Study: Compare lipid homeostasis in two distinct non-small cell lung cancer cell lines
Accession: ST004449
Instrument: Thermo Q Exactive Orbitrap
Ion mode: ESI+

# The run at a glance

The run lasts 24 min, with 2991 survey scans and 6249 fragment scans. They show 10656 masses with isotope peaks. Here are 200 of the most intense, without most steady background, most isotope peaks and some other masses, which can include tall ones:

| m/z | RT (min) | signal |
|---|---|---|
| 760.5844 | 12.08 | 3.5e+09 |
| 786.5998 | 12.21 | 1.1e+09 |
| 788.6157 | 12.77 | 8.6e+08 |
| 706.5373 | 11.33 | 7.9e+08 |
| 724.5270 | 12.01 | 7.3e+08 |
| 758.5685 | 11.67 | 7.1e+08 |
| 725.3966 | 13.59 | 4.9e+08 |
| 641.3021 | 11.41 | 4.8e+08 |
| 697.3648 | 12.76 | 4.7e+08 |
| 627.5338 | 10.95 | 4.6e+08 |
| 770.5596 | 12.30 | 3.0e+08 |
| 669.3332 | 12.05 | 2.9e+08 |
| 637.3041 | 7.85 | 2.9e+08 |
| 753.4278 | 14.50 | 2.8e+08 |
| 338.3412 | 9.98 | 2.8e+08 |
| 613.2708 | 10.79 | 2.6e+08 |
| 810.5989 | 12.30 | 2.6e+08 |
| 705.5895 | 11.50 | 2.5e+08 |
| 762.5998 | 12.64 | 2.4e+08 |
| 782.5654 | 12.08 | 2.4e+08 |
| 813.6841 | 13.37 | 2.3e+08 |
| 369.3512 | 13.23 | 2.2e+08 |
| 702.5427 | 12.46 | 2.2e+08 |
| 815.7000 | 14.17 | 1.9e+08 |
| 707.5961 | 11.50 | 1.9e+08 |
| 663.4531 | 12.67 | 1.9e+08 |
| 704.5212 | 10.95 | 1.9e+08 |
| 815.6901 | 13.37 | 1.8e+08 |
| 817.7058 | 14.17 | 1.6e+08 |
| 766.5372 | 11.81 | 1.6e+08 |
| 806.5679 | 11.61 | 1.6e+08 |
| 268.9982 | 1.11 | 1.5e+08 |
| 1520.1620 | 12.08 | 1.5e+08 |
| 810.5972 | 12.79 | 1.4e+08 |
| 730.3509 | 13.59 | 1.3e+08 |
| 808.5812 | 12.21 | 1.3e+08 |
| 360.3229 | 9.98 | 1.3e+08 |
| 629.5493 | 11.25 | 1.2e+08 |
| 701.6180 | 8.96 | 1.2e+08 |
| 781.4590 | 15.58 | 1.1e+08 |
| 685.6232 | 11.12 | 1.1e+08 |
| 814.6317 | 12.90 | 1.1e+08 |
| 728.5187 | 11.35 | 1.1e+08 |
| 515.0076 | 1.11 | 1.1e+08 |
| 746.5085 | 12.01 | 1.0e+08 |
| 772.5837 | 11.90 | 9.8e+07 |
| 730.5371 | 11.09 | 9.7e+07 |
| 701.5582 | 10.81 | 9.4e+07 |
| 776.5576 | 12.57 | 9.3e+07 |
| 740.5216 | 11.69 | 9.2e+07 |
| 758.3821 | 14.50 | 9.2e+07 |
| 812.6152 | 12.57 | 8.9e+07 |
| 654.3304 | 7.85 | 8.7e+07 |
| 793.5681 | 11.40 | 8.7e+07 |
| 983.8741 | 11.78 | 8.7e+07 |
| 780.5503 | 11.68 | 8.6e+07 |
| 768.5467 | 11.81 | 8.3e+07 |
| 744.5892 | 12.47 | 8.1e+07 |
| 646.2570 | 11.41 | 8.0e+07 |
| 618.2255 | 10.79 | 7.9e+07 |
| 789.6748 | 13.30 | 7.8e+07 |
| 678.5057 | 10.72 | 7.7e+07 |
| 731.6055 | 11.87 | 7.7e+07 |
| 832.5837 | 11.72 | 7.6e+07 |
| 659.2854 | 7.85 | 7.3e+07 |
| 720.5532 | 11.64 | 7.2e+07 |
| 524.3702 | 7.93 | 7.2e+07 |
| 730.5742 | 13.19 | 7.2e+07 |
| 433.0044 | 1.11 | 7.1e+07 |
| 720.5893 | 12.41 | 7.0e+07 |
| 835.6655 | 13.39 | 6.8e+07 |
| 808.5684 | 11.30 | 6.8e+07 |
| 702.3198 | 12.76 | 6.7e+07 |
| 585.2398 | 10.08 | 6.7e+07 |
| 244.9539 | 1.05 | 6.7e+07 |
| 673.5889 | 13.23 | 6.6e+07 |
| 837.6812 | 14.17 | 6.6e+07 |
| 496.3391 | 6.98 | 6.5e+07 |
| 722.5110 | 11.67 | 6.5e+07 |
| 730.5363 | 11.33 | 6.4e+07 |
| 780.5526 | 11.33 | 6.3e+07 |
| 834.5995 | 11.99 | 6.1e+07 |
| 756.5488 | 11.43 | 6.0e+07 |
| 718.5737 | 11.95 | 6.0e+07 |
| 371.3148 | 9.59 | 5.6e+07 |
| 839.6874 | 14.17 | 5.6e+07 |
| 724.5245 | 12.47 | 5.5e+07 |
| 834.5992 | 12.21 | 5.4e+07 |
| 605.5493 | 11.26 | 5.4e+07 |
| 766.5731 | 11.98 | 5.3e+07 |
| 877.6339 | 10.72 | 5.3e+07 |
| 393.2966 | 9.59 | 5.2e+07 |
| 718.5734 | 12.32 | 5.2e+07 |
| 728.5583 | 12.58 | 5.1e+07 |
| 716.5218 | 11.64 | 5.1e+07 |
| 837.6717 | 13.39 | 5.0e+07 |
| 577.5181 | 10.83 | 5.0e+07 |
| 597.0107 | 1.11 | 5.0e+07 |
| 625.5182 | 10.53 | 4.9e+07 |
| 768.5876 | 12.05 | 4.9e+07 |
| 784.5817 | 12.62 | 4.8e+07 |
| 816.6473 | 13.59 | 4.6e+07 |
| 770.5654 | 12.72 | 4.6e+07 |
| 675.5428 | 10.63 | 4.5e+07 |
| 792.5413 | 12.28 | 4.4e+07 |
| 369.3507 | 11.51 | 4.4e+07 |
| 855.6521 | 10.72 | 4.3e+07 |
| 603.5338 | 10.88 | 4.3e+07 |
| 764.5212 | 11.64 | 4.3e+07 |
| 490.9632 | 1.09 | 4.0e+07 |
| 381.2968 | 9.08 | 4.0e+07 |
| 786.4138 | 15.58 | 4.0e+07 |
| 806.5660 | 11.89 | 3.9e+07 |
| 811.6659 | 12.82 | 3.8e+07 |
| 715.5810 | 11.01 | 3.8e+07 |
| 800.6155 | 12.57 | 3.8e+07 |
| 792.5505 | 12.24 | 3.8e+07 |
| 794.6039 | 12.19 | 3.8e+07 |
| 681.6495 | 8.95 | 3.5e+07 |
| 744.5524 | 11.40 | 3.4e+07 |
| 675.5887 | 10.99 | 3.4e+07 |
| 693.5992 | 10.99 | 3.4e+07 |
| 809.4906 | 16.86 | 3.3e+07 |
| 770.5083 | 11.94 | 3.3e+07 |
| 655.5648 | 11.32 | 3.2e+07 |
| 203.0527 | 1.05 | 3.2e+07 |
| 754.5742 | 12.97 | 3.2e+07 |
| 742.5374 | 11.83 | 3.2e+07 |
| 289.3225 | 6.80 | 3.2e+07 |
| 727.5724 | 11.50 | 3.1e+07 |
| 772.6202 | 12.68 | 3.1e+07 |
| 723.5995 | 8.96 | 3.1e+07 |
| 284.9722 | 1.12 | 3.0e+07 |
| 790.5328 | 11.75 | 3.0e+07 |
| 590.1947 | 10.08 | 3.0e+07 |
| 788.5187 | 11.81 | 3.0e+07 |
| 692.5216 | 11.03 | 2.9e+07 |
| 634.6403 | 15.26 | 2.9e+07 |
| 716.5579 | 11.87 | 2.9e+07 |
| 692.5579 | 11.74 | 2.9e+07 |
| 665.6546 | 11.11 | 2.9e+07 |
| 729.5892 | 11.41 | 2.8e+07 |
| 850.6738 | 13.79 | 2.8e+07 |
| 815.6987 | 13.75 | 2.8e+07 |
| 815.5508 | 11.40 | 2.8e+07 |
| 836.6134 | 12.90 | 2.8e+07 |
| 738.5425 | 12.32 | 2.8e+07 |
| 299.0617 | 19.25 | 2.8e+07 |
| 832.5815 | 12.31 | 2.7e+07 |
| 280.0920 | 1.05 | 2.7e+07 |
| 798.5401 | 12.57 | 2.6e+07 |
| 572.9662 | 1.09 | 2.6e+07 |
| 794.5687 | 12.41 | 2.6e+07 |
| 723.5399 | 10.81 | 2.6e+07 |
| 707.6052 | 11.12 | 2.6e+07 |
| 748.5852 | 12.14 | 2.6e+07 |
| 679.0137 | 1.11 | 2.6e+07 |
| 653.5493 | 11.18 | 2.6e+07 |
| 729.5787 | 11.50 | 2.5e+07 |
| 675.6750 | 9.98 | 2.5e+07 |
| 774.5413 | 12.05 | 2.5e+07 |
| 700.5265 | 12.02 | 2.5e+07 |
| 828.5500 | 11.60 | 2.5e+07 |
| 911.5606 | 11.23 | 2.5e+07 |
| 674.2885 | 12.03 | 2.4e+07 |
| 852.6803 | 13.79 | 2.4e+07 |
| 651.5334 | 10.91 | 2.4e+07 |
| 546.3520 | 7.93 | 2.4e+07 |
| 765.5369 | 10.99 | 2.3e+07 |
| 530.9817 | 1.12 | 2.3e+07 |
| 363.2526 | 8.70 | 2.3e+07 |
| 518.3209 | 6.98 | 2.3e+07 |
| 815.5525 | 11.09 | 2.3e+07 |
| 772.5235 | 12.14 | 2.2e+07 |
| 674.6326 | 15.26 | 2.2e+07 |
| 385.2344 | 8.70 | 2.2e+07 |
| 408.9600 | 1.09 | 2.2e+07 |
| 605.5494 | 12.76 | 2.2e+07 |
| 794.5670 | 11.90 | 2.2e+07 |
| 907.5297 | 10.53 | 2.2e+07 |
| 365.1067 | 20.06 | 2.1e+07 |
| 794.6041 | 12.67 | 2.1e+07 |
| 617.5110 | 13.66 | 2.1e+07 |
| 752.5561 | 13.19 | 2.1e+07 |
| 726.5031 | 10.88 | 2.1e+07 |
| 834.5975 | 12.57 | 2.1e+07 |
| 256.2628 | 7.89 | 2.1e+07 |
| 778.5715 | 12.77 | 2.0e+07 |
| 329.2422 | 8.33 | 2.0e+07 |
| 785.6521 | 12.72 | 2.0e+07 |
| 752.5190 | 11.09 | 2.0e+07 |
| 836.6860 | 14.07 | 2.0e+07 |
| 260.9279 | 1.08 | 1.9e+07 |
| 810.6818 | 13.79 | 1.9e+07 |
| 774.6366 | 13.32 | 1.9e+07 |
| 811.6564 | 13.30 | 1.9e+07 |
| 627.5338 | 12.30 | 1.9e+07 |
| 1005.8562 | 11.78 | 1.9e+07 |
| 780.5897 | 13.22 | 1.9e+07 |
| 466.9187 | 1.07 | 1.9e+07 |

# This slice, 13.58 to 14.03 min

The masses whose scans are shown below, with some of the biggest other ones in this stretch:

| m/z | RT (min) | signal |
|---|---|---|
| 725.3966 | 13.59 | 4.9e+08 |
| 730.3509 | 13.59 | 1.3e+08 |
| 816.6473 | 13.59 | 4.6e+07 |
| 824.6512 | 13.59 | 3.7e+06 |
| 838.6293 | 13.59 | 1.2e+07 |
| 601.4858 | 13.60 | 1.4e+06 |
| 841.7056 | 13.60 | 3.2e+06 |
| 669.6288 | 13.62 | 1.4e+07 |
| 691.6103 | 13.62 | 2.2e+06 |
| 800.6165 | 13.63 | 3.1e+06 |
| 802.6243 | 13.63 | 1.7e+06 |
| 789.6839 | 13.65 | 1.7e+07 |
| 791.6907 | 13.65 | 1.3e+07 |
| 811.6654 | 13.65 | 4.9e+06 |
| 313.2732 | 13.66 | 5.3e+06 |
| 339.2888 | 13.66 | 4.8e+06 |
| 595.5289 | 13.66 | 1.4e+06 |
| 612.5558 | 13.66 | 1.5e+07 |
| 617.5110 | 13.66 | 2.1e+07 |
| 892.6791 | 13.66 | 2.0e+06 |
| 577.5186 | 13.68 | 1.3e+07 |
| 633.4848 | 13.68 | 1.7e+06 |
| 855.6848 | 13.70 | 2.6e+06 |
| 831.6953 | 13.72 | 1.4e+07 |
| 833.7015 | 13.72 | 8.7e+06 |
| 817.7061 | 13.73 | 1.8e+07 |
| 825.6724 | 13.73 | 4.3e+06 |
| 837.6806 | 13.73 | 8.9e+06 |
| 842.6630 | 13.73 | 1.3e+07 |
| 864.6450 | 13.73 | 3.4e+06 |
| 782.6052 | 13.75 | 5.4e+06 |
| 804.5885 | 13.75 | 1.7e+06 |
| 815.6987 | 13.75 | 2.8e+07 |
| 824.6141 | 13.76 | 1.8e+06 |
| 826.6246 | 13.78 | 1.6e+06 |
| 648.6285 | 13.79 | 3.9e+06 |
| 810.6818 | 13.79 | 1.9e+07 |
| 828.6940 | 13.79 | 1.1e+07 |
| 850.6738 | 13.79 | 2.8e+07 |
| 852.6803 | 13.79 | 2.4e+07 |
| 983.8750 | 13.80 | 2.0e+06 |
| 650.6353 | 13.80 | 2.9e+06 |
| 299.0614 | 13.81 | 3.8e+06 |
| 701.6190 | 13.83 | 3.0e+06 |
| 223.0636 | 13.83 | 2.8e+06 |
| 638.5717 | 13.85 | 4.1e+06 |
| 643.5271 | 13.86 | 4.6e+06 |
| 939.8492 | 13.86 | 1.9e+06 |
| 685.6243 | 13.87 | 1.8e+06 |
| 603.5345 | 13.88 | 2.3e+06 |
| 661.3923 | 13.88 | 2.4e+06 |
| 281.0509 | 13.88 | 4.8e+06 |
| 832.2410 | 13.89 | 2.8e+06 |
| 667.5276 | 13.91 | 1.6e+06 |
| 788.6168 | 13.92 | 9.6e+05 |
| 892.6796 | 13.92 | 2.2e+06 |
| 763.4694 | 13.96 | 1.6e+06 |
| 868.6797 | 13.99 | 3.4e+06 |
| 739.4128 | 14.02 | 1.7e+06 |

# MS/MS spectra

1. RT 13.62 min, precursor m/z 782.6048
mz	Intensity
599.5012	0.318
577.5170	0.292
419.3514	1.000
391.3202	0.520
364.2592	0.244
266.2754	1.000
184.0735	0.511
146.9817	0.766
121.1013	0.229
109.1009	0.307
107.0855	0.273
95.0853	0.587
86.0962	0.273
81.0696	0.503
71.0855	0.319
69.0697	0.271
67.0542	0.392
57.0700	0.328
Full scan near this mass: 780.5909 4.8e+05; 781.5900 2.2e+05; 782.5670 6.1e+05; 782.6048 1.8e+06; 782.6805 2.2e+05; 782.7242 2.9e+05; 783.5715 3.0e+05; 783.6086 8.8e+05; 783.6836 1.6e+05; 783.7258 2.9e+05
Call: Ion formula probably C45H85NO7P+. Estimated probability 0.80.
Fragment ions: m/z 57.0700 C4H9+; m/z 67.0542 C5H7+; m/z 69.0697 C5H9+; m/z 71.0855 C5H11+; m/z 81.0696 C6H9+; m/z 86.0962 C5H12N+; m/z 95.0853 C7H11+; m/z 107.0855 C8H11+; m/z 109.1009 C8H13+; m/z 121.1013 C9H13+; m/z 184.0735 C5H15NO4P+; m/z 364.2592 C18H39NO4P+; m/z 391.3202 C25H43O3+; m/z 419.3514 C27H47O3+; m/z 577.5170 C37H69O4+; m/z 599.5012 C39H67O4+

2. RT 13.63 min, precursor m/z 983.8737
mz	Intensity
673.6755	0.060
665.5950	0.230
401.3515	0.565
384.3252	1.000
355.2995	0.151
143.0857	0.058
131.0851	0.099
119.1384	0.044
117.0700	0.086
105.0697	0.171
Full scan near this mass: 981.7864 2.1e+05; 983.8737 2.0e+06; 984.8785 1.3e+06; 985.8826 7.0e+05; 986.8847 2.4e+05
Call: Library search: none. Formula: undetermined. Small ions: 143.0857 C11H11+, 131.0851 C10H11+, 117.0700 C9H9+, 105.0697 C8H9+.

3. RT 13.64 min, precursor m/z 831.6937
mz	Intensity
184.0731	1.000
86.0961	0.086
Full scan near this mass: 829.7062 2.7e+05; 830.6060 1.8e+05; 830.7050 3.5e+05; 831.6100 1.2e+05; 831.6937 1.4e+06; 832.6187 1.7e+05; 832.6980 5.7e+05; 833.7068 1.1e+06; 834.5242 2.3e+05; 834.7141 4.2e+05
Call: Ion formula probably C47H96N2O7P+. Another ion of the same compound would help confirm this. Estimated probability 0.55.
Fragment ions: m/z 86.0961 C5H12N+; m/z 184.0731 C5H15NO4P+

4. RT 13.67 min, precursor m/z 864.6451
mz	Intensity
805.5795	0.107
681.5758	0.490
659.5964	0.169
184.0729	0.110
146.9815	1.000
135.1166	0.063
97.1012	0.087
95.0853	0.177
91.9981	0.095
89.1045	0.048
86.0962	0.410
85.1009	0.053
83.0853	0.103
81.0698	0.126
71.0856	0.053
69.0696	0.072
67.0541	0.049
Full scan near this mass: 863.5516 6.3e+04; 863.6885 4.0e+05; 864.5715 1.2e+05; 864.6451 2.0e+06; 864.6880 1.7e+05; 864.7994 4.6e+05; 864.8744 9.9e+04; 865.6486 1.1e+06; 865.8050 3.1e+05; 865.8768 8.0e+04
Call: Ion formula probably C48H92NNaO8P+. Estimated probability 0.66.
Fragment ions: m/z 67.0541 C5H7+; m/z 69.0696 C5H9+; m/z 71.0856 C5H11+; m/z 81.0698 C6H9+; m/z 83.0853 C6H11+; m/z 85.1009 C6H13+; m/z 86.0962 C5H12N+; m/z 91.9981 CH2NO4+; m/z 95.0853 C7H11+; m/z 97.1012 C7H13+; m/z 135.1166 C10H15+; m/z 146.9815 C2H5NaO4P+

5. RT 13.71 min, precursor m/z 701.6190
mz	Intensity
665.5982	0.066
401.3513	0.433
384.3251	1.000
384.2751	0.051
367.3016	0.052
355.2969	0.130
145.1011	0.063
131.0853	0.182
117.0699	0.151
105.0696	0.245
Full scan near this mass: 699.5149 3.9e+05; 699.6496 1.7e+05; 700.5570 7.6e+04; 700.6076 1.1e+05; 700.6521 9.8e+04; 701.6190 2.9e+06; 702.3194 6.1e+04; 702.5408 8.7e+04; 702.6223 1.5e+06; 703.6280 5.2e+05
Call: Ion formula probably C44H81N2O4+. Estimated probability 0.67.
Possible structures for C44H80N2O4 [M+H]+ (probability): CCCCCCC(O)CCCCCCCCCCC(=O)NCc1cccc(CNC(=O)CCCCCCCCCCC(O)CCCCCC)c1, p=0.47; not listed, p=0.53
Fragment ions: m/z 105.0696 C8H9+; m/z 117.0699 C9H9+; m/z 131.0853 C10H11+; m/z 145.1011 C11H13+; m/z 384.3251 C26H42NO+; m/z 401.3513 C26H45N2O+; m/z 665.5982 C44H77N2O2+ (loss of 2 H2O)

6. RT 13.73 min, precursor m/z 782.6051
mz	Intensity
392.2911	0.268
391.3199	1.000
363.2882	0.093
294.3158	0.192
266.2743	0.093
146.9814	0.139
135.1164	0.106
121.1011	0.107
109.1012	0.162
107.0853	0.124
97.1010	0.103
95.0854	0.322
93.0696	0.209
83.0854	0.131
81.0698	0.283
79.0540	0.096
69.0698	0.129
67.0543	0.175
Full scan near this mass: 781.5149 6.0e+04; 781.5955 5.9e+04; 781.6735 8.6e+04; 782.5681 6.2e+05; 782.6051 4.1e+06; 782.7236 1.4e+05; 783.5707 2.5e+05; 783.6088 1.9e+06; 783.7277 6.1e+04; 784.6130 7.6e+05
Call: Ion formula C45H85NO7P+; adduct and structure open. Estimated probability 1.00. Class: Glycerophospholipids.
Fragment ions: m/z 67.0543 C5H7+; m/z 69.0698 C5H9+; m/z 79.0540 C6H7+; m/z 81.0698 C6H9+; m/z 83.0854 C6H11+; m/z 93.0696 C7H9+; m/z 95.0854 C7H11+; m/z 97.1010 C7H13+; m/z 107.0853 C8H11+; m/z 109.1012 C8H13+; m/z 121.1011 C9H13+; m/z 135.1164 C10H15+; m/z 294.3158 C20H40N+; m/z 363.2882 C23H39O3+; m/z 391.3199 C25H43O3+; m/z 392.2911 C20H43NO4P+

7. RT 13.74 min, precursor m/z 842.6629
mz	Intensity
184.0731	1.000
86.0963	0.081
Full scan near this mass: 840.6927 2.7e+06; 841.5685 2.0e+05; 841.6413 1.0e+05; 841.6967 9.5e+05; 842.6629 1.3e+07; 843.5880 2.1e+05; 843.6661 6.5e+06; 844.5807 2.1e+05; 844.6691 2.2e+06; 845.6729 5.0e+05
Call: C48H93NO8P+; most likely C48H92NO8P as [M+H]+. No structure assigned. Estimated probability 1.00. Class: Glycerophospholipids.
Fragment ions: m/z 86.0963 C5H12N+; m/z 184.0731 C5H15NO4P+

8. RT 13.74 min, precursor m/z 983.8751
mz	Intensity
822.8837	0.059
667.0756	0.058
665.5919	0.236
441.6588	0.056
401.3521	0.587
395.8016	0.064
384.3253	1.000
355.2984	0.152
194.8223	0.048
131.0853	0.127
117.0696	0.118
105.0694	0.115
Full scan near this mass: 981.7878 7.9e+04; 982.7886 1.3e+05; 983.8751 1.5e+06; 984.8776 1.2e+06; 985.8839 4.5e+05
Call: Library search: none. Formula: undetermined. Small ions: 131.0853 C10H11+, 117.0696 C9H9+, 105.0694 C8H9+.

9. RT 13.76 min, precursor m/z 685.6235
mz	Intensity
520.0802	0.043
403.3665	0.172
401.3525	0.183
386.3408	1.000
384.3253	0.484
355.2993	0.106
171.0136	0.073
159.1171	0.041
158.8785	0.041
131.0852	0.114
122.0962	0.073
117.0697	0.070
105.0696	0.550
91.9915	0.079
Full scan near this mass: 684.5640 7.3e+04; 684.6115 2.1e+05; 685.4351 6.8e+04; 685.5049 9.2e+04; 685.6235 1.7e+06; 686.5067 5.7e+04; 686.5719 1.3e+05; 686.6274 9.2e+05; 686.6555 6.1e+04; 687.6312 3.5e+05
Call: Ion formula probably C44H81N2O3+. Estimated probability 0.67.
Possible structures for C44H80N2O3 [M+H]+ (probability): CCCCCCCCCCCCCCCCCC(=O)NCc1cccc(CNC(=O)CCCCCCCCCCC(O)CCCCCC)c1, p=0.15; CCCCCCCCCCCCCCCCCC(=O)NCc1ccc(CNC(=O)CCCCCCCCCCC(O)CCCCCC)cc1 (in silico), p=0.04; not listed, p=0.81
Fragment ions: m/z 105.0696 C8H9+; m/z 117.0697 C9H9+; m/z 122.0962 C8H12N+; m/z 131.0852 C10H11+; m/z 159.1171 C12H15+; m/z 355.2993 C25H39O+; m/z 384.3253 C26H42NO+; m/z 386.3408 C26H44NO+; m/z 401.3525 C26H45N2O+; m/z 403.3665 C26H47N2O+

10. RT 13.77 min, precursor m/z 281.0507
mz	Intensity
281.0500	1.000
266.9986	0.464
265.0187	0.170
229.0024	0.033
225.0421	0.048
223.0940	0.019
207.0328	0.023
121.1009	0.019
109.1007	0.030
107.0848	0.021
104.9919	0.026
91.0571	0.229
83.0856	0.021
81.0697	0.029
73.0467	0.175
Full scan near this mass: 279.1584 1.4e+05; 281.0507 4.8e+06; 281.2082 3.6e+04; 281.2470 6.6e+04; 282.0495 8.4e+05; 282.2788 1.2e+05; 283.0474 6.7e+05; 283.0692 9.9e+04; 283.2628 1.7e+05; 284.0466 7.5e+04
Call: Reads as siloxane background ion. Estimated probability 0.95.

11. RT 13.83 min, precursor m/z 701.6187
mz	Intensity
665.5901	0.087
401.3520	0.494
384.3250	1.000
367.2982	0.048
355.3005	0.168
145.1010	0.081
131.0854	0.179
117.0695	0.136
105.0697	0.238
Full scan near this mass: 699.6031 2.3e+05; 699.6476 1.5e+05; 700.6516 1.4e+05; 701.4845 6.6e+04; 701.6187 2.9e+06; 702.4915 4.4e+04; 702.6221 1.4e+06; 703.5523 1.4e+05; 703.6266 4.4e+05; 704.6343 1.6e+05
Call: Ion formula probably C44H81N2O4+. Estimated probability 0.67.
Possible structures for C44H80N2O4 [M+H]+ (probability): CCCCCCC(O)CCCCCCCCCCC(=O)NCc1cccc(CNC(=O)CCCCCCCCCCC(O)CCCCCC)c1, p=0.47; not listed, p=0.53
Fragment ions: m/z 105.0697 C8H9+; m/z 117.0695 C9H9+; m/z 131.0854 C10H11+; m/z 145.1010 C11H13+; m/z 367.2982 C26H39O+; m/z 384.3250 C26H42NO+; m/z 401.3520 C26H45N2O+

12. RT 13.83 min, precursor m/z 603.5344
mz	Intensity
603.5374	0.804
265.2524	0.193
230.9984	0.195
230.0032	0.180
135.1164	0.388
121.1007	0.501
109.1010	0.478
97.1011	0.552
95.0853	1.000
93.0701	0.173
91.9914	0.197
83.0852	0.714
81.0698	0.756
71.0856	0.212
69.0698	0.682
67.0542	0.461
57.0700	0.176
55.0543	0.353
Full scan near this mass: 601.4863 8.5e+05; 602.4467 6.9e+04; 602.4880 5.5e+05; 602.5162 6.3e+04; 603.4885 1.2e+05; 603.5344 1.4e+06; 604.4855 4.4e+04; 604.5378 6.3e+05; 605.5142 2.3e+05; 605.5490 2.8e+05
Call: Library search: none. Candidate ion formulas, none certain: C39H71O4+ 0.86. The first would be C39H70O4 as [M+H]+. Under C39H71O4+: assigned ions: 265.2524 C18H33O+, 135.1164 C10H15+, 121.1007 C9H13+, 109.1010 C8H13+, 97.1011 C7H13+, 95.0853 C7H11+, 93.0701 C7H9+, 83.0852 C6H11+, 81.0698 C6H9+, 71.0856 C5H11+, 69.0698 C5H9+, 67.0542 C5H7+, 57.0700 C4H9+, 55.0543 C4H7+.

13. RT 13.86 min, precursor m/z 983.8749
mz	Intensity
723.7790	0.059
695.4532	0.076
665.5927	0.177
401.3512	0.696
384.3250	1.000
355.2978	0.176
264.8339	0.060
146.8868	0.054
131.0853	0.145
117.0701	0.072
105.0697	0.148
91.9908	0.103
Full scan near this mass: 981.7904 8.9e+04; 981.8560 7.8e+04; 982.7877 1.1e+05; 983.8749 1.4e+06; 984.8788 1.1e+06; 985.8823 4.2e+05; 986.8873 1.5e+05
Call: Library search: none. Formula: undetermined. Small ions: 131.0853 C10H11+, 117.0701 C9H9+, 105.0697 C8H9+.

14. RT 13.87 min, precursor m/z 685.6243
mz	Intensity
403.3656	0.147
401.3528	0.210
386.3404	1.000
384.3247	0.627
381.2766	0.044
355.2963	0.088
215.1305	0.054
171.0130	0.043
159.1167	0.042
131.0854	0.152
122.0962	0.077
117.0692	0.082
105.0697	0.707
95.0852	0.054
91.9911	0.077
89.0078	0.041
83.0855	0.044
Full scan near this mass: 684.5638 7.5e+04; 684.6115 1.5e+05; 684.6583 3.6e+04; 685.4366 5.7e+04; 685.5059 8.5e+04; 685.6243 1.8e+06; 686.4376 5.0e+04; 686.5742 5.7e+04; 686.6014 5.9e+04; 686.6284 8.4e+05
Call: Ion formula probably C44H81N2O3+. Estimated probability 0.67.
Possible structures for C44H80N2O3 [M+H]+ (probability): CCCCCCCCCCCCCCCCCC(=O)NCc1cccc(CNC(=O)CCCCCCCCCCC(O)CCCCCC)c1, p=0.15; CCCCCCCCCCCCCCCCCC(=O)NCc1ccc(CNC(=O)CCCCCCCCCCC(O)CCCCCC)cc1 (in silico), p=0.04; not listed, p=0.81
Fragment ions: m/z 83.0855 C6H11+; m/z 95.0852 C7H11+; m/z 105.0697 C8H9+; m/z 117.0692 C9H9+; m/z 122.0962 C8H12N+; m/z 131.0854 C10H11+; m/z 159.1167 C12H15+; m/z 355.2963 C20H39N2O3+; m/z 384.3247 C26H42NO+; m/z 386.3404 C26H44NO+; m/z 401.3528 C26H45N2O+

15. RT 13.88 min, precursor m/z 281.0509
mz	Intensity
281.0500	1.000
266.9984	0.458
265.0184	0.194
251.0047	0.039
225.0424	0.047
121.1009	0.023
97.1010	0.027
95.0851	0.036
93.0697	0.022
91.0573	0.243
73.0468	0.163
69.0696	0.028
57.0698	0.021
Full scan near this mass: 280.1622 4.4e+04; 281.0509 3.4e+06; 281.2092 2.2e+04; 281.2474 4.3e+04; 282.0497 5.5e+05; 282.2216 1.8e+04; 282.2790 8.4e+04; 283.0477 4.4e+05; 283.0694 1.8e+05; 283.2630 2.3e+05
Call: Reads as siloxane background ion. Estimated probability 0.95.

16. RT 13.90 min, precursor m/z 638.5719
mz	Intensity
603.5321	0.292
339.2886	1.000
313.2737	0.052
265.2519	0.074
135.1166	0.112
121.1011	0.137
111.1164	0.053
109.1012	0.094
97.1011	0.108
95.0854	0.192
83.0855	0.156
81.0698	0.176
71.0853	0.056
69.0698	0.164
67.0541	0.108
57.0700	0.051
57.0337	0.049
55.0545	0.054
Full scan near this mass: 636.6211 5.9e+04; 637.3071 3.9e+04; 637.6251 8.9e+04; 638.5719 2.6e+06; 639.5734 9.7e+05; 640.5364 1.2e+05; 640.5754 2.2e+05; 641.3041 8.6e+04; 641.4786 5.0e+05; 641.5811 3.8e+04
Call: diacylglycerol; DG 18:1_18:1; C39H72O5; [M+NH4]+.
Fragment ions: m/z 55.0545 C4H7+; m/z 57.0337 C3H5O+; m/z 57.0700 C4H9+; m/z 67.0541 C5H7+; m/z 69.0698 C5H9+; m/z 71.0853 C5H11+; m/z 81.0698 C6H9+; m/z 83.0855 C6H11+; m/z 95.0854 C7H11+; m/z 97.1011 C7H13+; m/z 109.1012 C8H13+; m/z 111.1164 C8H15+; m/z 121.1011 C9H13+; m/z 135.1166 C10H15+; m/z 265.2519 C18H33O+; m/z 313.2737 C19H37O3+; m/z 339.2886 C21H39O3+; m/z 603.5321 C39H71O4+ (loss of H2O + NH3)

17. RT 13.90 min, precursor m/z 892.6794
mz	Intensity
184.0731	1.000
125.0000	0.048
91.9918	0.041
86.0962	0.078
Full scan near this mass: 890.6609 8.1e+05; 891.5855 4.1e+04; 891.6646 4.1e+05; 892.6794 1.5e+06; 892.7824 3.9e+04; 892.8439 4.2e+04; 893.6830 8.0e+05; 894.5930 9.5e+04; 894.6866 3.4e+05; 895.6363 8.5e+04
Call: Lipid PC 44:5 (C52H94NO8P, [M+H]+); chains and positions are not fixed. Estimated probability 0.93.
Fragment ions: m/z 86.0962 C5H12N+; m/z 125.0000 C2H6O4P+; m/z 184.0731 C5H15NO4P+

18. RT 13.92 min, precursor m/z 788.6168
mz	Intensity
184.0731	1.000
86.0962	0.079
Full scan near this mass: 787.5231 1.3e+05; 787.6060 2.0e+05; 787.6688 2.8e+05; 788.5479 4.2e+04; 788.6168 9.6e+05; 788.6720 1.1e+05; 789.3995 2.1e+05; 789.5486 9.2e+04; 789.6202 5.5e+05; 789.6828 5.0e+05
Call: [M+H]+ of PC 36:1, C44H86NO8P (rule-based lipid annotation).
Fragment ions: m/z 86.0962 C5H12N+; m/z 184.0731 C5H15NO4P+

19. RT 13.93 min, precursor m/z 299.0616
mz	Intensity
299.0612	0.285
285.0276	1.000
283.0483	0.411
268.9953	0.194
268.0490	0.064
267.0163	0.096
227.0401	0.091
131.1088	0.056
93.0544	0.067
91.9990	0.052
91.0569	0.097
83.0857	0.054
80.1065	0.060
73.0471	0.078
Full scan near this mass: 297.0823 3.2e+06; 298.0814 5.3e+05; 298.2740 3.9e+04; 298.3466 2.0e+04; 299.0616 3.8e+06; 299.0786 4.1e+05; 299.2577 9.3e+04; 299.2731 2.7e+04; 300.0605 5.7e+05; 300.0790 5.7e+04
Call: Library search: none. Formula: undetermined. Small ions: 93.0544 C3H9O3+, 83.0857 C6H11+.

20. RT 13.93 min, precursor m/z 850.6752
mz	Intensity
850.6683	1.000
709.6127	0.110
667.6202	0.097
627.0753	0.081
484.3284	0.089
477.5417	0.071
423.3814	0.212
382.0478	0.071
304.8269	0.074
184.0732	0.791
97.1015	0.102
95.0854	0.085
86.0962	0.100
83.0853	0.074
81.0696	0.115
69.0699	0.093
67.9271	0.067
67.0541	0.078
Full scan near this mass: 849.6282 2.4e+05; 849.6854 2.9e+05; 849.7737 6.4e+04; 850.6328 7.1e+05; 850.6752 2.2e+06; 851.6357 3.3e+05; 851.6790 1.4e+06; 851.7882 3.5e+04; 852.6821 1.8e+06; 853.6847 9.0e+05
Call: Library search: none. Formula: undetermined. Small ions: 97.1015 C7H13+, 95.0854 C7H11+, 86.0962 C5H12N+, 83.0853 C6H11+, 81.0696 C6H9+, 69.0699 C5H9+, 67.0541 C5H7+.

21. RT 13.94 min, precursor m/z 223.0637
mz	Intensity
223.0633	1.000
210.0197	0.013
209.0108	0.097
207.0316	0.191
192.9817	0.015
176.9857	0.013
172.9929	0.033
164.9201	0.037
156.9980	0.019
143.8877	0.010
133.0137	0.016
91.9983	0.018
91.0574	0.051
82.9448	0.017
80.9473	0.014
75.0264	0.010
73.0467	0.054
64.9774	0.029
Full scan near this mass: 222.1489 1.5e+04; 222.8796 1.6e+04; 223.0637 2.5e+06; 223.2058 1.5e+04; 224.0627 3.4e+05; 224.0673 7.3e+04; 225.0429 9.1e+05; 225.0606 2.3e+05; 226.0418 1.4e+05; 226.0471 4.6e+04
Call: Reads as siloxane background ion. Estimated probability 0.95.

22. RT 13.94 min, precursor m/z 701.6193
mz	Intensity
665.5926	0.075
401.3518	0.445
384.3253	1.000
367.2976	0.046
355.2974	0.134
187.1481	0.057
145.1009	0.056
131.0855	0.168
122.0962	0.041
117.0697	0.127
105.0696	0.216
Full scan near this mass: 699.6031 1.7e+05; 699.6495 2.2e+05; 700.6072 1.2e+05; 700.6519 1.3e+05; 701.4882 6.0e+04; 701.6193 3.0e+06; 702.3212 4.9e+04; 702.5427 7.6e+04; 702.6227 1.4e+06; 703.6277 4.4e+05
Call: Ion formula probably C44H81N2O4+. Estimated probability 0.67.
Possible structures for C44H80N2O4 [M+H]+ (probability): CCCCCCC(O)CCCCCCCCCCC(=O)NCc1cccc(CNC(=O)CCCCCCCCCCC(O)CCCCCC)c1, p=0.47; not listed, p=0.53
Fragment ions: m/z 105.0696 C8H9+; m/z 117.0697 C9H9+; m/z 122.0962 C8H12N+; m/z 131.0855 C10H11+; m/z 145.1009 C11H13+; m/z 187.1481 C14H19+; m/z 367.2976 C26H39O+; m/z 384.3253 C26H42NO+; m/z 401.3518 C26H45N2O+

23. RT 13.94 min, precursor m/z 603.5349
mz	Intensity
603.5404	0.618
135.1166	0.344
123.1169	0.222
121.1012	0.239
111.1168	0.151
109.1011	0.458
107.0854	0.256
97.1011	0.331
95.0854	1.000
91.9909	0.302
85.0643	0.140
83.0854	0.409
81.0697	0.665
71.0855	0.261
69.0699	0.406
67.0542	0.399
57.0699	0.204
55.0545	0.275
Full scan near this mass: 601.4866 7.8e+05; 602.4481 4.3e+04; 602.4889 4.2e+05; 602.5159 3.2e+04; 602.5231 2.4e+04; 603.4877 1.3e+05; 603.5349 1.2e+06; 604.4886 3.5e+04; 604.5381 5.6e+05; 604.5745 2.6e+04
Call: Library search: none. Candidate ion formulas, none certain: C39H71O4+ 0.84. Under C39H71O4+: fragment formulas: 135.1166 C10H15+, 123.1169 C9H15+, 121.1012 C9H13+, 111.1168 C8H15+, 109.1011 C8H13+, 107.0854 C8H11+, 97.1011 C7H13+, 95.0854 C7H11+, 85.0643 C5H9O+, 83.0854 C6H11+, 81.0697 C6H9+, 71.0855 C5H11+, 69.0699 C5H9+, 67.0542 C5H7+, 57.0699 C4H9+, 55.0545 C4H7+.

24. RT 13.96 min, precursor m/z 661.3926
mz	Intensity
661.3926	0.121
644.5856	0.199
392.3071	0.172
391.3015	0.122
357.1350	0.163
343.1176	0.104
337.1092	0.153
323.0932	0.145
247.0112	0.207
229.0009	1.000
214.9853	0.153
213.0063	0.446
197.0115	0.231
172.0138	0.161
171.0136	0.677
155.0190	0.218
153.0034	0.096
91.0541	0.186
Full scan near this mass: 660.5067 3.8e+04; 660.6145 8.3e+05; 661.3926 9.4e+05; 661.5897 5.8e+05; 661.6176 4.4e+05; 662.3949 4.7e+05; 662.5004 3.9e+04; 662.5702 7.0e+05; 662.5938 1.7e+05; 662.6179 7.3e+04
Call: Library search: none. Formula: undetermined. Small ions: 91.0541 C7H7+. Possible markers: 91.0541 (benzyl or tropylium). The spectrum may be mixed.

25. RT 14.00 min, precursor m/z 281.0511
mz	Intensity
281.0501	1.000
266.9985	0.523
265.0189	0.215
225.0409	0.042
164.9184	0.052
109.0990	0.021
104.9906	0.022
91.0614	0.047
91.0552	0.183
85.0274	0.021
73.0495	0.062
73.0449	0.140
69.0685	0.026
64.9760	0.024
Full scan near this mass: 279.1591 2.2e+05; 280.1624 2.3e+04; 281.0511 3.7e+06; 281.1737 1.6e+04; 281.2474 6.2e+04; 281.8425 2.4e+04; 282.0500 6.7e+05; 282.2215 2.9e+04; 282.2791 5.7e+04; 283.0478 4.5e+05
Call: Reads as siloxane background ion. Estimated probability 0.95.

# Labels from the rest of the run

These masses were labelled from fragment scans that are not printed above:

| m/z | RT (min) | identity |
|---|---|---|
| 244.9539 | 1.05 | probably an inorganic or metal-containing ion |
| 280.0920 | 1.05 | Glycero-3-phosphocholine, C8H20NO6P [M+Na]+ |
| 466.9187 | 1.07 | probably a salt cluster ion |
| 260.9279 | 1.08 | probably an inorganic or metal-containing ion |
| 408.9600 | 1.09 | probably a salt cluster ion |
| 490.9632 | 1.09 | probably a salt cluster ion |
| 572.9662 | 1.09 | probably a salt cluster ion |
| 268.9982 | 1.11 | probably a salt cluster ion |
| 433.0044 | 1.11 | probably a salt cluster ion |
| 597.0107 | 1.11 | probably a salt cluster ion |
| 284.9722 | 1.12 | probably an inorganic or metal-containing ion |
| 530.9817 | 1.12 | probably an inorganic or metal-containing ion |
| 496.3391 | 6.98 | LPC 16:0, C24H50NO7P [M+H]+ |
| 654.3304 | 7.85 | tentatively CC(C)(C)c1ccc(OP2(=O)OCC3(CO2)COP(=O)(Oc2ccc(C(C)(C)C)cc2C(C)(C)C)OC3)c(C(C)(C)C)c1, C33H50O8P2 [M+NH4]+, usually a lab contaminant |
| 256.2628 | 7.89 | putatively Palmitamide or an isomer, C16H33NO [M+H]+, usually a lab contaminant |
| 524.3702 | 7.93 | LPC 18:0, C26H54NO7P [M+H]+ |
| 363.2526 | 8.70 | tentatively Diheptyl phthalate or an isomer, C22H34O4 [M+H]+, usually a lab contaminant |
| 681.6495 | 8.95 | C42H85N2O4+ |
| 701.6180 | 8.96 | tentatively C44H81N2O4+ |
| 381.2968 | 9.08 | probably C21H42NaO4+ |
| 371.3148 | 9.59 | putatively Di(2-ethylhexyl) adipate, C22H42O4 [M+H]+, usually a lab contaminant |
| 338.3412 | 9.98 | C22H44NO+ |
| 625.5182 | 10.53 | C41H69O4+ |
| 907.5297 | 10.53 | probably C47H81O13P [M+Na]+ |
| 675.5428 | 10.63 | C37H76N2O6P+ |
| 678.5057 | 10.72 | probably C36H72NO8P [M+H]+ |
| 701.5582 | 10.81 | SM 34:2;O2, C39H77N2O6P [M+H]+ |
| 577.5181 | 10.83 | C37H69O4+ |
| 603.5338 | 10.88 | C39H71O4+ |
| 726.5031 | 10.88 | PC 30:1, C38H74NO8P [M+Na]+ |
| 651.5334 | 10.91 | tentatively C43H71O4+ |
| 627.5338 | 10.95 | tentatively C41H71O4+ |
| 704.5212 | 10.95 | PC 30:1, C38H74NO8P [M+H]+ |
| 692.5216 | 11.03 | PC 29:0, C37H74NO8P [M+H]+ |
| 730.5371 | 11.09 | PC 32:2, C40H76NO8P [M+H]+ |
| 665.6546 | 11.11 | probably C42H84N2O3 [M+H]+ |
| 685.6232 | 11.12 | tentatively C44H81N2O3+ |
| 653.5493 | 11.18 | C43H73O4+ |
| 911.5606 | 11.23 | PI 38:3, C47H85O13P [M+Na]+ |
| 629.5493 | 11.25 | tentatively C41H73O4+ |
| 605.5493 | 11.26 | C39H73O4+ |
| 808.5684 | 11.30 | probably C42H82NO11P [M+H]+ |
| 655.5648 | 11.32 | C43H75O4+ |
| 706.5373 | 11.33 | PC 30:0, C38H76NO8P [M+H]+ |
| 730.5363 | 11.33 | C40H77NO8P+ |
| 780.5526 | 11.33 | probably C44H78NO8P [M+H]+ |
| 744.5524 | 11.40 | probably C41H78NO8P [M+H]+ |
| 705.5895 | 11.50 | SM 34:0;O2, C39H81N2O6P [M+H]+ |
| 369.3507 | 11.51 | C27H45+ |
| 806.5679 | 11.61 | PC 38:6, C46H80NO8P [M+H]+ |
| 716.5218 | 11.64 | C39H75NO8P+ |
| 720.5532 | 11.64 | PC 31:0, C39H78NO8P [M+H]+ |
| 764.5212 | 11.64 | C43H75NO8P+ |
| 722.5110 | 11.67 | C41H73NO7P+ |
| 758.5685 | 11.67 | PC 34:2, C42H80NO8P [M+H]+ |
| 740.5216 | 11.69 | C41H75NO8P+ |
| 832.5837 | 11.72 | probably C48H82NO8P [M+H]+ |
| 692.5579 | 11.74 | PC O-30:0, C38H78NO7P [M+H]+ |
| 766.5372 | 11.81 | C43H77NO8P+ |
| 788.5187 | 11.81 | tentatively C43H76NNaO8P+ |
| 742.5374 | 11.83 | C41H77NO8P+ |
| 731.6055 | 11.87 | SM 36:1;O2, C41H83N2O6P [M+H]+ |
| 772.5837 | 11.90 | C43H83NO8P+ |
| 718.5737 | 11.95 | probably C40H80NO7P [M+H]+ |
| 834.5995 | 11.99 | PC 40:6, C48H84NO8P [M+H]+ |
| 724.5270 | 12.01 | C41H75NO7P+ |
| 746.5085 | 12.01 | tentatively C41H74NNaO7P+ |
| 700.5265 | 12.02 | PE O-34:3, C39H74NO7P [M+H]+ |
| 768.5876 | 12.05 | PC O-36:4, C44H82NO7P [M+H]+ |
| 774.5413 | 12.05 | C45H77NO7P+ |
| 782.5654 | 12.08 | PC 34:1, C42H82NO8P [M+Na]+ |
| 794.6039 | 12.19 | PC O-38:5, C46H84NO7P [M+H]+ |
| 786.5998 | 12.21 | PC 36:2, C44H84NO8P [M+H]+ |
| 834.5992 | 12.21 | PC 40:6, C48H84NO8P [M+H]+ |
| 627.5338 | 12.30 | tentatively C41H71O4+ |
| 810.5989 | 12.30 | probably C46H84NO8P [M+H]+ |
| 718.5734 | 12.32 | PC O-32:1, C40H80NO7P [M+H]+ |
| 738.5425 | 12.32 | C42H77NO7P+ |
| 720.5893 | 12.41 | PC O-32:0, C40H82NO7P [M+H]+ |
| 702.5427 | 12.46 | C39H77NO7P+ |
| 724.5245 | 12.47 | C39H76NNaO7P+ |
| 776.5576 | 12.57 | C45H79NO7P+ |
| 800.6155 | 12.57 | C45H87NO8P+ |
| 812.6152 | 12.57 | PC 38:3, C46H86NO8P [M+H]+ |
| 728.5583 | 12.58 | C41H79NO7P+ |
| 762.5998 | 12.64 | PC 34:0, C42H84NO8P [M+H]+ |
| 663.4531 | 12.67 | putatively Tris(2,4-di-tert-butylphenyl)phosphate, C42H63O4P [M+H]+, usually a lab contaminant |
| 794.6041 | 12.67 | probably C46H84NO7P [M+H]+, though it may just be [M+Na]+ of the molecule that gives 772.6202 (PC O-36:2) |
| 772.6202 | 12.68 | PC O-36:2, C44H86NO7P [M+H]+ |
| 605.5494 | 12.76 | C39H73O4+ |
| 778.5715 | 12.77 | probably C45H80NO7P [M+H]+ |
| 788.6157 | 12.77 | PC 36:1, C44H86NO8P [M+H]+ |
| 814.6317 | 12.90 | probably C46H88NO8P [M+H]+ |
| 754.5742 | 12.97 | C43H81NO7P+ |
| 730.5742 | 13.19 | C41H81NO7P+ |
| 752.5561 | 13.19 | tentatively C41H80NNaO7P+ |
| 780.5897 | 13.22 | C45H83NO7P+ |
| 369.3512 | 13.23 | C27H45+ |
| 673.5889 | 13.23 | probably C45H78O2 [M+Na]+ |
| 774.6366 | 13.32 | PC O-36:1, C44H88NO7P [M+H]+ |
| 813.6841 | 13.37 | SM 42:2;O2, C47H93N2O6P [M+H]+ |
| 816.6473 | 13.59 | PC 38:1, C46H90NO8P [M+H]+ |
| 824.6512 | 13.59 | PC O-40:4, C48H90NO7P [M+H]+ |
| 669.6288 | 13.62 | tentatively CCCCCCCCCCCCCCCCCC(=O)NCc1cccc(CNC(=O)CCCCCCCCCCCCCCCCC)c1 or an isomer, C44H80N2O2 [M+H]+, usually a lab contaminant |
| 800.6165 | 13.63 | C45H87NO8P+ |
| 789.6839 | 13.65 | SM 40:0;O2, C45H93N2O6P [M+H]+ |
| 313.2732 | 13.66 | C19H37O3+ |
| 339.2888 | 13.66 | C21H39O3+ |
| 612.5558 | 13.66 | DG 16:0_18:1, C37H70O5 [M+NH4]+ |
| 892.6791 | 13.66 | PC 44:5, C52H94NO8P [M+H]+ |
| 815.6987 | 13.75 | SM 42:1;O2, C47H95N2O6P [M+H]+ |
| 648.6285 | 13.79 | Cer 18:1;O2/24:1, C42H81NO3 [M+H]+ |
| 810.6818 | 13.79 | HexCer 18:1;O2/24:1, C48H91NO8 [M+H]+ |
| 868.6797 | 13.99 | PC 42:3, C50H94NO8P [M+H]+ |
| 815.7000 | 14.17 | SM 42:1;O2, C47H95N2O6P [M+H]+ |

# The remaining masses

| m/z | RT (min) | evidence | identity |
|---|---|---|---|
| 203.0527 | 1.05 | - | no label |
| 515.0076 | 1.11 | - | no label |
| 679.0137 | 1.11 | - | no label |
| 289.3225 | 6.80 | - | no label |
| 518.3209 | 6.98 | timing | probably [M+Na]+ of the molecule that gives 496.3391 (LPC 16:0) |
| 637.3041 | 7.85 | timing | probably [M+H]+ of the molecule that gives 654.3304 (C33H50O8P2), usually a lab contaminant |
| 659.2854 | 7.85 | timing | probably [M+Na]+ of the molecule that gives 654.3304 (C33H50O8P2), usually a lab contaminant |
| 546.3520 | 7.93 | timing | probably [M+Na]+ of the molecule that gives 524.3702 (LPC 18:0) |
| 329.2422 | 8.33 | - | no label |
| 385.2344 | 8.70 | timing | probably [M+Na]+ of the molecule that gives 363.2526 (tentatively Diheptyl phthalate or an isomer), usually a lab contaminant |
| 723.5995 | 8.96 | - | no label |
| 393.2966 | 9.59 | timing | probably [M+Na]+ of the molecule that gives 371.3148 (putatively Di(2-ethylhexyl) adipate), usually a lab contaminant |
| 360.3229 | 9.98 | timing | probably [M+Na]+ of the molecule that gives 338.3412 (C22H43NO) |
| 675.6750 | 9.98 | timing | probably [2M+H]+ of the molecule that gives 338.3412 (C22H43NO) |
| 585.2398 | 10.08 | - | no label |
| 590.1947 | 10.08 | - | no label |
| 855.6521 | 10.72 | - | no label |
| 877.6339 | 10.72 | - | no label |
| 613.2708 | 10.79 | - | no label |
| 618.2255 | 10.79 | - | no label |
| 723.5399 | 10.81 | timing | probably [M+Na]+ of the molecule that gives 701.5582 (SM 34:2;O2) |
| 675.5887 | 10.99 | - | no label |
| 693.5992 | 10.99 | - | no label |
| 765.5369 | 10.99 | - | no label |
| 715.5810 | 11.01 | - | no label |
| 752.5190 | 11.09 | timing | probably [M+Na]+ of the molecule that gives 730.5371 (PC 32:2) |
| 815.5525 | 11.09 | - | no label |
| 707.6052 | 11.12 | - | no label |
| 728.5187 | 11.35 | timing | probably [M+Na]+ of the molecule that gives 706.5373 (PC 30:0) |
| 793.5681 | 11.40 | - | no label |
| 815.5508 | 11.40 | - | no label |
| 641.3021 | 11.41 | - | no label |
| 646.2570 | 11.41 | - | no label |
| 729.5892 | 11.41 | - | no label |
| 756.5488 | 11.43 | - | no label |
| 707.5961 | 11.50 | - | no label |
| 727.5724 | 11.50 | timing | probably [M+Na]+ of the molecule that gives 705.5895 (SM 34:0;O2) |
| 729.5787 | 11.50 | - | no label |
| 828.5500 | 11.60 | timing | probably [M+Na]+ of the molecule that gives 806.5679 (PC 38:6) |
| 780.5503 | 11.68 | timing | probably [M+Na]+ of the molecule that gives 758.5685 (PC 34:2) |
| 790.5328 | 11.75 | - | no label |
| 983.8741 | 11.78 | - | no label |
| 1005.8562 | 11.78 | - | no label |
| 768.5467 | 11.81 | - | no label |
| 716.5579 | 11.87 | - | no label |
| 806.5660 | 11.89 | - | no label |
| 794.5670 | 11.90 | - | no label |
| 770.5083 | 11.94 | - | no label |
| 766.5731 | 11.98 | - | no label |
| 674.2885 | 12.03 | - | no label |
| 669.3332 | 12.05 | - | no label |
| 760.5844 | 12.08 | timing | probably [M+H]+ of the molecule that gives 782.5654 (PC 34:1) |
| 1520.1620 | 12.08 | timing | probably [2M+H]+ of the molecule that gives 782.5654 (PC 34:1) |
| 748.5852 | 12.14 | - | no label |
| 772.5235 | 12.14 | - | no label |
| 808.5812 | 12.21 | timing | probably [M+Na]+ of the molecule that gives 786.5998 (PC 36:2) |
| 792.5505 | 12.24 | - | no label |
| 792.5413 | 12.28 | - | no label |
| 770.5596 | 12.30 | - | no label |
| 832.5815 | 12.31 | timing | probably [M+Na]+ of the molecule that gives 810.5989 (C46H84NO8P) |
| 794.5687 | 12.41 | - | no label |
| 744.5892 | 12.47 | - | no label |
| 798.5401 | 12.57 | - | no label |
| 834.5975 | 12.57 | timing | probably [M+Na]+ of the molecule that gives 812.6152 (PC 38:3) |
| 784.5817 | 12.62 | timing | probably [M+Na]+ of the molecule that gives 762.5998 (PC 34:0) |
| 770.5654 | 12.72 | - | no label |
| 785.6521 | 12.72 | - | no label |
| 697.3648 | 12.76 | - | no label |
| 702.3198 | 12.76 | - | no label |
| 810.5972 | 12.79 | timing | probably [M+Na]+ of the molecule that gives 788.6157 (PC 36:1) |
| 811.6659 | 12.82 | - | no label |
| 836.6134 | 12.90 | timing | probably [M+Na]+ of the molecule that gives 814.6317 (C46H88NO8P) |
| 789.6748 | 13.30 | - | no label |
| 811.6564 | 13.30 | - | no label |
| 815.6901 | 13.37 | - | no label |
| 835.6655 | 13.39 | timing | probably [M+Na]+ of the molecule that gives 813.6841 (SM 42:2;O2) |
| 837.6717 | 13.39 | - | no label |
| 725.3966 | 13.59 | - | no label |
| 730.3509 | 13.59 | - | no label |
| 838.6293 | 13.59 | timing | probably [M+Na]+ of the molecule that gives 816.6473 (PC 38:1) |
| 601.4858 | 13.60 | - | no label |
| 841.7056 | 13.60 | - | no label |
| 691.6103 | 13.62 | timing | probably [M+Na]+ of the molecule that gives 669.6288 (C44H80N2O2), usually a lab contaminant |
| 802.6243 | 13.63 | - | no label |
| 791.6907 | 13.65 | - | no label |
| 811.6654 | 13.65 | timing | probably [M+Na]+ of the molecule that gives 789.6839 (SM 40:0;O2) |
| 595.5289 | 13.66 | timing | probably [M+H]+ of the molecule that gives 612.5558 (DG 16:0_18:1) |
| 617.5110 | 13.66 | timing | probably [M+Na]+ of the molecule that gives 612.5558 (DG 16:0_18:1) |
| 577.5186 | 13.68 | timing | probably [M+H-H2O]+ of the molecule that gives 612.5558 (DG 16:0_18:1) |
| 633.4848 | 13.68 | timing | probably [M+K]+ of the molecule that gives 612.5558 (DG 16:0_18:1) |
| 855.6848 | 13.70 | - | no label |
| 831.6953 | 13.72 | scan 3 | tentatively C47H96N2O7P+ |
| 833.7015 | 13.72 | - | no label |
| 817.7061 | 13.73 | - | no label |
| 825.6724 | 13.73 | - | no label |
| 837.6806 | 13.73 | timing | probably [M+Na]+ of the molecule that gives 815.6987 (SM 42:1;O2) |
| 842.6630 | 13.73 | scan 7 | probably C48H92NO8P [M+H]+ |
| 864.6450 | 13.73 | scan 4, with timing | probably [M+Na]+ of the molecule that gives 842.6630 (C48H92NO8P) |
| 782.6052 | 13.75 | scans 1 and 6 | tentatively C45H85NO7P+ |
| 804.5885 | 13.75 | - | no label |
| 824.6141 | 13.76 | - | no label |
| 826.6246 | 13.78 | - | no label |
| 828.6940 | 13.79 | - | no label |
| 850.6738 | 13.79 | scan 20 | no label |
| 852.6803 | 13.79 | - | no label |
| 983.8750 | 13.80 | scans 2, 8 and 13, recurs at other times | no label (perhaps background, or a peak's tail) |
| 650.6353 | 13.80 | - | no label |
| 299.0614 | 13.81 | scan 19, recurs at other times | no label (perhaps background, or a peak's tail) |
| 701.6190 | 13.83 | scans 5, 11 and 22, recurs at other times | tentatively C44H81N2O4+ (perhaps background, or a peak's tail) |
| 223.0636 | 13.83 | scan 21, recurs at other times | probably a siloxane background ion (perhaps background, or a peak's tail) |
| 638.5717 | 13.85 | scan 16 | DG 18:1_18:1, C39H72O5 [M+NH4]+ |
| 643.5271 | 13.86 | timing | probably [M+Na]+ of the molecule that gives 638.5717 (DG 18:1_18:1) |
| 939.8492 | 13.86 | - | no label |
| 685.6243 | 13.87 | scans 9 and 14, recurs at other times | tentatively C44H81N2O3+ (perhaps background, or a peak's tail) |
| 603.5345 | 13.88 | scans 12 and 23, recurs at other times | no label (perhaps background, or a peak's tail) |
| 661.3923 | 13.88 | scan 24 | no label |
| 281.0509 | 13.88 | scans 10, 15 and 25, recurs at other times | probably a siloxane background ion (perhaps background, or a peak's tail) |
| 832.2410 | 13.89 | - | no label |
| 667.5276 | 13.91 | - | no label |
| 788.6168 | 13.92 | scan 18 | PC 36:1, C44H86NO8P [M+H]+ |
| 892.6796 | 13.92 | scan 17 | PC 44:5, C52H94NO8P [M+H]+ |
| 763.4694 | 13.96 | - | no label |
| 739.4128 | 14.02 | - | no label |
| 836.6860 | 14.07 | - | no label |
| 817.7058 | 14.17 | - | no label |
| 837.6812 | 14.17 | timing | probably [M+Na]+ of the molecule that gives 815.7000 (SM 42:1;O2) |
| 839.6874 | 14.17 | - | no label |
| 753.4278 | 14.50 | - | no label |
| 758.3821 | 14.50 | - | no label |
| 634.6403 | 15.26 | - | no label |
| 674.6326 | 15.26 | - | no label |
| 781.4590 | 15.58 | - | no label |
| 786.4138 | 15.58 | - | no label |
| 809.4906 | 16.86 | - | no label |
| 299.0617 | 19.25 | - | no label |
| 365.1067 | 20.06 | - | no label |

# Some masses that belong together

- At 6.98 min, 2 masses probably come from one molecule, LPC 16:0 (C24H50NO7P): 496.3391 [M+H]+ and 518.3209 [M+Na]+.
- At 7.85 min, 3 masses probably come from one molecule, tentatively CC(C)(C)c1ccc(OP2(=O)OCC3(CO2)COP(=O)(Oc2ccc(C(C)(C)C)cc2C(C)(C)C)OC3)c(C(C)(C)C)c1 (C33H50O8P2), usually a lab contaminant: 654.3304 [M+NH4]+, 637.3041 [M+H]+ and 659.2854 [M+Na]+.
- At 7.93 min, 2 masses probably come from one molecule, LPC 18:0 (C26H54NO7P): 524.3702 [M+H]+ and 546.3520 [M+Na]+.
- At 8.70 min, 2 masses probably come from one molecule, tentatively Diheptyl phthalate or an isomer (C22H34O4), usually a lab contaminant: 363.2526 [M+H]+ and 385.2344 [M+Na]+.
- At 9.59 min, 2 masses probably come from one molecule, putatively Di(2-ethylhexyl) adipate (C22H42O4), usually a lab contaminant: 371.3148 [M+H]+ and 393.2966 [M+Na]+.
- At 9.98 min, 3 masses probably come from one molecule, C22H43NO: 338.3412 [M+H]+, 360.3229 [M+Na]+ and 675.6750 [2M+H]+.
- At 10.81 min, 2 masses probably come from one molecule, SM 34:2;O2 (C39H77N2O6P): 701.5582 [M+H]+ and 723.5399 [M+Na]+.
- At 11.09 min, 2 masses probably come from one molecule, PC 32:2 (C40H76NO8P): 730.5371 [M+H]+ and 752.5190 [M+Na]+.
- At 11.33 min, 2 masses probably come from one molecule, PC 30:0 (C38H76NO8P): 706.5373 [M+H]+ and 728.5187 [M+Na]+.
- At 11.50 min, 2 masses probably come from one molecule, SM 34:0;O2 (C39H81N2O6P): 705.5895 [M+H]+ and 727.5724 [M+Na]+.
- At 11.61 min, 2 masses probably come from one molecule, PC 38:6 (C46H80NO8P): 806.5679 [M+H]+ and 828.5500 [M+Na]+.
- At 11.67 min, 2 masses probably come from one molecule, PC 34:2 (C42H80NO8P): 758.5685 [M+H]+ and 780.5503 [M+Na]+.
- At 12.08 min, 3 masses probably come from one molecule, PC 34:1 (C42H82NO8P): 782.5654 [M+Na]+, 760.5844 [M+H]+ and 1520.1620 [2M+H]+.
- At 12.21 min, 2 masses probably come from one molecule, PC 36:2 (C44H84NO8P): 786.5998 [M+H]+ and 808.5812 [M+Na]+.
- At 12.30 min, 2 masses probably come from one molecule, C46H84NO8P: 810.5989 [M+H]+ and 832.5815 [M+Na]+.
- At 12.57 min, 2 masses probably come from one molecule, PC 38:3 (C46H86NO8P): 812.6152 [M+H]+ and 834.5975 [M+Na]+.
- At 12.64 min, 2 masses probably come from one molecule, PC 34:0 (C42H84NO8P): 762.5998 [M+H]+ and 784.5817 [M+Na]+.
- At 12.77 min, 2 masses probably come from one molecule, PC 36:1 (C44H86NO8P): 788.6157 [M+H]+ and 810.5972 [M+Na]+.
- At 12.90 min, 2 masses probably come from one molecule, C46H88NO8P: 814.6317 [M+H]+ and 836.6134 [M+Na]+.
- At 13.37 min, 2 masses probably come from one molecule, SM 42:2;O2 (C47H93N2O6P): 813.6841 [M+H]+ and 835.6655 [M+Na]+.
- At 13.59 min, 2 masses probably come from one molecule, PC 38:1 (C46H90NO8P): 816.6473 [M+H]+ and 838.6293 [M+Na]+.
- At 13.62 min, 2 masses probably come from one molecule, tentatively CCCCCCCCCCCCCCCCCC(=O)NCc1cccc(CNC(=O)CCCCCCCCCCCCCCCCC)c1 or an isomer (C44H80N2O2), usually a lab contaminant: 669.6288 [M+H]+ and 691.6103 [M+Na]+.
- At 13.65 min, 2 masses probably come from one molecule, SM 40:0;O2 (C45H93N2O6P): 789.6839 [M+H]+ and 811.6654 [M+Na]+.
- At 13.66 min, 5 masses probably come from one molecule, DG 16:0_18:1 (C37H70O5): 612.5558 [M+NH4]+, 595.5289 [M+H]+, 617.5110 [M+Na]+, 633.4848 [M+K]+ and 577.5186 [M+H-H2O]+.
- At 13.73 min, 2 masses probably come from one molecule, C48H92NO8P: 842.6630 [M+H]+ and 864.6450 [M+Na]+.
- At 13.75 min, 2 masses probably come from one molecule, SM 42:1;O2 (C47H95N2O6P): 815.6987 [M+H]+ and 837.6806 [M+Na]+.
- At 13.85 min, 2 masses probably come from one molecule, DG 18:1_18:1 (C39H72O5): 638.5717 [M+NH4]+ and 643.5271 [M+Na]+.
- At 14.17 min, 2 masses probably come from one molecule, SM 42:1;O2 (C47H95N2O6P): 815.7000 [M+H]+ and 837.6812 [M+Na]+.